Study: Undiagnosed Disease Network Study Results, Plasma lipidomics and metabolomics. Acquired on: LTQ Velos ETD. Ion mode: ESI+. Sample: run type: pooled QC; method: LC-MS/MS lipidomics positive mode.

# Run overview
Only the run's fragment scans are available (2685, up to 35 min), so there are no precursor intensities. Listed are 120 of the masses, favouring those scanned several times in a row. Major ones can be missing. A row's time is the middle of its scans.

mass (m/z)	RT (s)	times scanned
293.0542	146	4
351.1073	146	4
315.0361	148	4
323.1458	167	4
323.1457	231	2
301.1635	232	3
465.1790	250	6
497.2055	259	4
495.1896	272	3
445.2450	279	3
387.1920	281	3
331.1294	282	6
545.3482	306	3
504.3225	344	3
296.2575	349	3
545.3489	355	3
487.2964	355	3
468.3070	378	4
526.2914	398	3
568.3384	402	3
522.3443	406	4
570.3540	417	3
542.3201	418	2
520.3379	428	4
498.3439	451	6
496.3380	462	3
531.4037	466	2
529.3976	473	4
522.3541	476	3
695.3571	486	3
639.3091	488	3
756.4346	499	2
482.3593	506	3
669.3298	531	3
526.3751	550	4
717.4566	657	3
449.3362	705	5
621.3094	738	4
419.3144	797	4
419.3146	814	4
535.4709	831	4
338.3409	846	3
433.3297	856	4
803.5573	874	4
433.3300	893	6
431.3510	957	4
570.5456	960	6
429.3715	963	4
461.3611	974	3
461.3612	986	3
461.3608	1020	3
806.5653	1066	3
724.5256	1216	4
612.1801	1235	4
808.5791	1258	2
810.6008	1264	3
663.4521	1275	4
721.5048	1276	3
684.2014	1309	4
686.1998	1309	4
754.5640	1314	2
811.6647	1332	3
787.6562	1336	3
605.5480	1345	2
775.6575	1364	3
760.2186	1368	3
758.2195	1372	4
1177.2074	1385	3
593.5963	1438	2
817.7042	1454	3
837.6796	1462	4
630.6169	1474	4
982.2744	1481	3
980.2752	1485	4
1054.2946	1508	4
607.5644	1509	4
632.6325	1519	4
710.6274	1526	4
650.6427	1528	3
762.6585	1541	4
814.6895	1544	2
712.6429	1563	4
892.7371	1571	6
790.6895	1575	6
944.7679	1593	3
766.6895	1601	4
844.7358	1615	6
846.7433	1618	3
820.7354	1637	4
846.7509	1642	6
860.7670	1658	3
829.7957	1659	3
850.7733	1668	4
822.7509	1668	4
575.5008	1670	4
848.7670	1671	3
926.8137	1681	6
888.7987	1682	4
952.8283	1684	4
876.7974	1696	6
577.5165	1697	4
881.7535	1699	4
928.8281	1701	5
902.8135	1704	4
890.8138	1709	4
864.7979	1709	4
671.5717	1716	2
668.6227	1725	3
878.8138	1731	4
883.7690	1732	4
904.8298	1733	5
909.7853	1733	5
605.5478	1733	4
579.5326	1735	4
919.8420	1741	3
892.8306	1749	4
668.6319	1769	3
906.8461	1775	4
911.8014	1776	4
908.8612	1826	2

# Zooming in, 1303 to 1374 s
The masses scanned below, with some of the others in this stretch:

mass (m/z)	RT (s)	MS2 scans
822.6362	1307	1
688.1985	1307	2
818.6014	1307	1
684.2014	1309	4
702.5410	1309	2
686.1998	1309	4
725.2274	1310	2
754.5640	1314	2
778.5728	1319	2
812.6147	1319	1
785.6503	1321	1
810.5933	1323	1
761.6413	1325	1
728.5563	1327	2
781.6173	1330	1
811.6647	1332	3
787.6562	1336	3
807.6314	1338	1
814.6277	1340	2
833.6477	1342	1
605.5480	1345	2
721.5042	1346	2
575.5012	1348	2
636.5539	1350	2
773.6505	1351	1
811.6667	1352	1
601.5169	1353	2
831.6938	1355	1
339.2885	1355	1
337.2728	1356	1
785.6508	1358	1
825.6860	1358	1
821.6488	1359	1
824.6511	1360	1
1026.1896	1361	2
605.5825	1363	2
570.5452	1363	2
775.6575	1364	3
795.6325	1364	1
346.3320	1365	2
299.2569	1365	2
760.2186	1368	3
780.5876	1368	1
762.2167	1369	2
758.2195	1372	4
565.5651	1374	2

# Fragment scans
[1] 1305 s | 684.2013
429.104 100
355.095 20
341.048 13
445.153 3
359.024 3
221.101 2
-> Reads as siloxane background ion. This scan alone may not settle the call.

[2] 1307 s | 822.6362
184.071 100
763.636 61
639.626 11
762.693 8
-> Tentative composition C48H89NO7P+.

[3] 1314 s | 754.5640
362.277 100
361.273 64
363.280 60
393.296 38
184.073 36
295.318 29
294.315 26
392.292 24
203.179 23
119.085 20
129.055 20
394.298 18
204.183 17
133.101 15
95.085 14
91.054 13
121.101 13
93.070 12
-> Low-mass fragments fit 133.101 C10H13+, 129.055 C6H9O3+, 121.101 C9H13+, 119.085 C9H11+, 95.085 C7H11+, 93.070 C7H9+, 91.054 C7H7+.

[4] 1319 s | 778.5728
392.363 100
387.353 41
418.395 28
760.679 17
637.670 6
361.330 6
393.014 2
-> Tentative composition C45H81NO7P+. Class: Glycerophospholipids. This scan alone may not settle the call.
Fragment ions: m/z 361.330 C21H45O4+

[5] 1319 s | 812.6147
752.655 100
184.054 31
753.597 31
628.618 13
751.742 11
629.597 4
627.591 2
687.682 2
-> Tentative composition C46H87NO8P+. Some main peaks are unassigned, so the spectrum may be mixed.

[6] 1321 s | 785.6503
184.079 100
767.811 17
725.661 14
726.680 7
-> Tentative composition C45H90N2O6P+. This scan alone may not settle the call. Some main peaks are unassigned, so the spectrum may be mixed.

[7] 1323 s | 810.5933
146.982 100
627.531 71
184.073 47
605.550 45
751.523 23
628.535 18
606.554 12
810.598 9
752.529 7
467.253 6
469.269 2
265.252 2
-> Tentative composition C44H86NNaO8P+. This scan alone may not settle the call.
Fragment ions: m/z 146.982 C2H5NaO4P+; m/z 467.253 C23H41NaO6P+; m/z 605.550 C39H73O4+; m/z 751.523 C41H77NaO8P+ (loss of C3H9N); m/z 810.598 C44H86NNaO8P+ precursor

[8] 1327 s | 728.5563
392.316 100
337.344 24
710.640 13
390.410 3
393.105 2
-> Tentative composition C41H79NO7P+. This scan alone may not settle the call.
Fragment ions: m/z 337.344 C23H45O+; m/z 392.316 C24H42NO3+

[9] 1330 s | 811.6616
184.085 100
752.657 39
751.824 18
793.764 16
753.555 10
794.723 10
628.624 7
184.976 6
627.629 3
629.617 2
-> Ion C47H92N2O6P+, likely [M+H]+ of C47H91N2O6P; structure open. This scan alone may not settle the call.

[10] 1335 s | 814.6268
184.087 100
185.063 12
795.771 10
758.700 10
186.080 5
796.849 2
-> Tentative composition C46H89NO8P+. This scan alone may not settle the call.
Fragment ions: m/z 184.087 C13H12O+•

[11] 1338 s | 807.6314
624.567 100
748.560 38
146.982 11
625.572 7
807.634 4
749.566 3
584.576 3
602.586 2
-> Tentatively the lipid SM 40:2;O2 (C45H89N2O6P, [M+Na]+).
Fragment ions: m/z 146.982 C2H5NaO4P+; m/z 748.560 C42H80NNaO6P+ (loss of C3H9N); m/z 807.634 C45H89N2NaO6P+ precursor

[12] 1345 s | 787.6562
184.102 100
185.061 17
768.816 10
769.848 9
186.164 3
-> Tentative composition C45H90N2O6P+. The selected precursor is its M+2 isotope peak.

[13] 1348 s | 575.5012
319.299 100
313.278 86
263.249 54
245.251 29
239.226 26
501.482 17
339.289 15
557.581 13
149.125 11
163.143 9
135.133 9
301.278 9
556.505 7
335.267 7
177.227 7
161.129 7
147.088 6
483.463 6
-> Tentative composition C37H67O4+.

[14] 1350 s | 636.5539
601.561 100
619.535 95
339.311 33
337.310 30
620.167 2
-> The ion is C39H74NO5+. This scan alone may not settle the call.

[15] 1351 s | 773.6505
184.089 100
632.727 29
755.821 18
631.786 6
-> The ion is C44H90N2O6P+. This scan alone may not settle the call.

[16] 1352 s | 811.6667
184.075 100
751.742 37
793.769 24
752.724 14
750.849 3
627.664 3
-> Probably SM 42:3;O2, C47H91N2O6P, as [M+H]+. This scan alone may not settle the call.

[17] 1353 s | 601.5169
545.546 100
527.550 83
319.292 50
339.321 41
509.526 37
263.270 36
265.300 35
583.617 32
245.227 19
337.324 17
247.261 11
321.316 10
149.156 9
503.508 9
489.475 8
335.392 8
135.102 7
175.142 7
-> Tentative composition C39H69O4+. Some main peaks are unassigned, so the spectrum may be mixed.

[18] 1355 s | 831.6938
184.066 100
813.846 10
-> Tentative composition C47H96N2O7P+. This scan alone may not settle the call.

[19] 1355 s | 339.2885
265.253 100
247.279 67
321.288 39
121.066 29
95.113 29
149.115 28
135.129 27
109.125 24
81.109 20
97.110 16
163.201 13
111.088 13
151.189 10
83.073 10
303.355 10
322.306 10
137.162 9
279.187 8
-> The ion is C21H39O3+. Some main peaks are unassigned, so the spectrum may be mixed.

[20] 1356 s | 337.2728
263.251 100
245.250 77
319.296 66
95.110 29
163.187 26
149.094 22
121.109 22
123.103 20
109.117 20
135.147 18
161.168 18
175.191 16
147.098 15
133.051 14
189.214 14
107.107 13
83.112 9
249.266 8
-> Tentative composition C21H37O3+. This scan alone may not settle the call. Some main peaks are unassigned, so the spectrum may be mixed.

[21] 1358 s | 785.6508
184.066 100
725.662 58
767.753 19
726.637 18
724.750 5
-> The ion is C45H90N2O6P+.

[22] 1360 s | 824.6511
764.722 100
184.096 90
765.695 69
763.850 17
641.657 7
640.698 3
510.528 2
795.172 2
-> Tentative composition C48H91NO7P+. This scan alone may not settle the call. Some main peaks are unassigned, so the spectrum may be mixed.

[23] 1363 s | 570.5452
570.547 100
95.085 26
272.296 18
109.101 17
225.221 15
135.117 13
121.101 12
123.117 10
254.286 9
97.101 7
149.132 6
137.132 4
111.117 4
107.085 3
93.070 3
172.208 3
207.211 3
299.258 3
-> Tentative composition C35H72NO4+. This scan alone may not settle the call.
Fragment ions: m/z 93.070 C7H9+; m/z 95.085 C7H11+; m/z 97.101 C7H13+; m/z 107.085 C8H11+; m/z 109.101 C8H13+; m/z 111.117 C8H15+; m/z 121.101 C9H13+; m/z 123.117 C9H15+; m/z 135.117 C10H15+; m/z 137.132 C10H17+; m/z 149.132 C11H17+; m/z 207.211 C15H27+; m/z 225.221 C15H29O+; m/z 299.258 C18H35O3+; m/z 570.547 C35H72NO4+ precursor

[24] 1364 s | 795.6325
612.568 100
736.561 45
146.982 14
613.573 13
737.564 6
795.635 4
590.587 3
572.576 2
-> Ion C44H89N2NaO6P+, likely [M+Na]+ of C44H89N2O6P; structure open. Class: Sphingolipids.
Fragment ions: m/z 146.982 C2H5NaO4P+; m/z 736.561 C41H80NNaO6P+ (loss of C3H9N); m/z 795.635 C44H89N2NaO6P+ precursor

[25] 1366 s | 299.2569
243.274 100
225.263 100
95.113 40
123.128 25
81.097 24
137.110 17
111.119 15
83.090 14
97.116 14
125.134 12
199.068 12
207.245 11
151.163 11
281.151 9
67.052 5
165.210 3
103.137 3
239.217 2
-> Tentative composition C18H35O3+. This scan alone may not settle the call. Some main peaks are unassigned, so the spectrum may be mixed.

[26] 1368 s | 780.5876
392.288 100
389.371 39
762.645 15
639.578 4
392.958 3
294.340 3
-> Tentative composition C45H83NO7P+. This scan alone may not settle the call.

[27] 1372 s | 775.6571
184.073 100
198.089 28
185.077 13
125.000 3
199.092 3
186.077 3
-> Tentatively the lipid SM 39:1;O2 (C44H89N2O6P, [M+H]+). The selected precursor is its M+2 isotope peak.

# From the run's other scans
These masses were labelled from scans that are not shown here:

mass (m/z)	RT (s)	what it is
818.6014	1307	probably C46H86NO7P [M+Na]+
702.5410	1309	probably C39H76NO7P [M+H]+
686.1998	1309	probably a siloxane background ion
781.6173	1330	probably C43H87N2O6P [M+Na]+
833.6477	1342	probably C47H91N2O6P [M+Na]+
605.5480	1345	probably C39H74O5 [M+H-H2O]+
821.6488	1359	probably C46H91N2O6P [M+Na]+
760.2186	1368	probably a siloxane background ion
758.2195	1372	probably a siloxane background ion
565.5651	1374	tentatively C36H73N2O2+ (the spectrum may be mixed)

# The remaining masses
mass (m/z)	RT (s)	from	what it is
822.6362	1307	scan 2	tentatively C48H89NO7P+
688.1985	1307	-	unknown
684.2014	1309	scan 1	probably a siloxane background ion
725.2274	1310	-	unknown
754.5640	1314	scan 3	unknown
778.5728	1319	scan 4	tentatively C45H81NO7P+
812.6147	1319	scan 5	tentatively C46H87NO8P+ (the spectrum may be mixed)
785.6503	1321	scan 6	tentatively C45H90N2O6P+ (the spectrum may be mixed)
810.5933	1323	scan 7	tentatively C44H86NNaO8P+
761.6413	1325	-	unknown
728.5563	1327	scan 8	tentatively C41H79NO7P+
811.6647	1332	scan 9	probably C47H91N2O6P [M+H]+
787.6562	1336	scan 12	perhaps an isotope peak of C45H90N2O6P+
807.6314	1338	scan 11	tentatively SM 40:2;O2, C45H89N2O6P [M+Na]+
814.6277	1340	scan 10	tentatively C46H89NO8P+
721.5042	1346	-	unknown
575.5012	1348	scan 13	tentatively C37H67O4+
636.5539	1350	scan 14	probably C39H74NO5+
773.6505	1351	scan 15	probably C44H90N2O6P+
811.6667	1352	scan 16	likely SM 42:3;O2, C47H91N2O6P [M+H]+
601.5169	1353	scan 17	tentatively C39H69O4+ (the spectrum may be mixed)
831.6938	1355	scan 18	tentatively C47H96N2O7P+
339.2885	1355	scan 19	probably C21H39O3+ (the spectrum may be mixed)
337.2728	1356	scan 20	tentatively C21H37O3+ (the spectrum may be mixed)
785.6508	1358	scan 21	probably C45H90N2O6P+
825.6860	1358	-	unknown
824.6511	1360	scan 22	tentatively C48H91NO7P+ (the spectrum may be mixed)
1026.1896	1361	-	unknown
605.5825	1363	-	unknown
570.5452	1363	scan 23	tentatively C35H72NO4+
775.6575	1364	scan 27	perhaps an isotope peak of C44H90N2O6P+
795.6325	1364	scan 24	probably C44H89N2O6P [M+Na]+
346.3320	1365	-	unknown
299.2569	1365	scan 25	tentatively C18H35O3+ (the spectrum may be mixed)
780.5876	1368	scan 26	tentatively C45H83NO7P+
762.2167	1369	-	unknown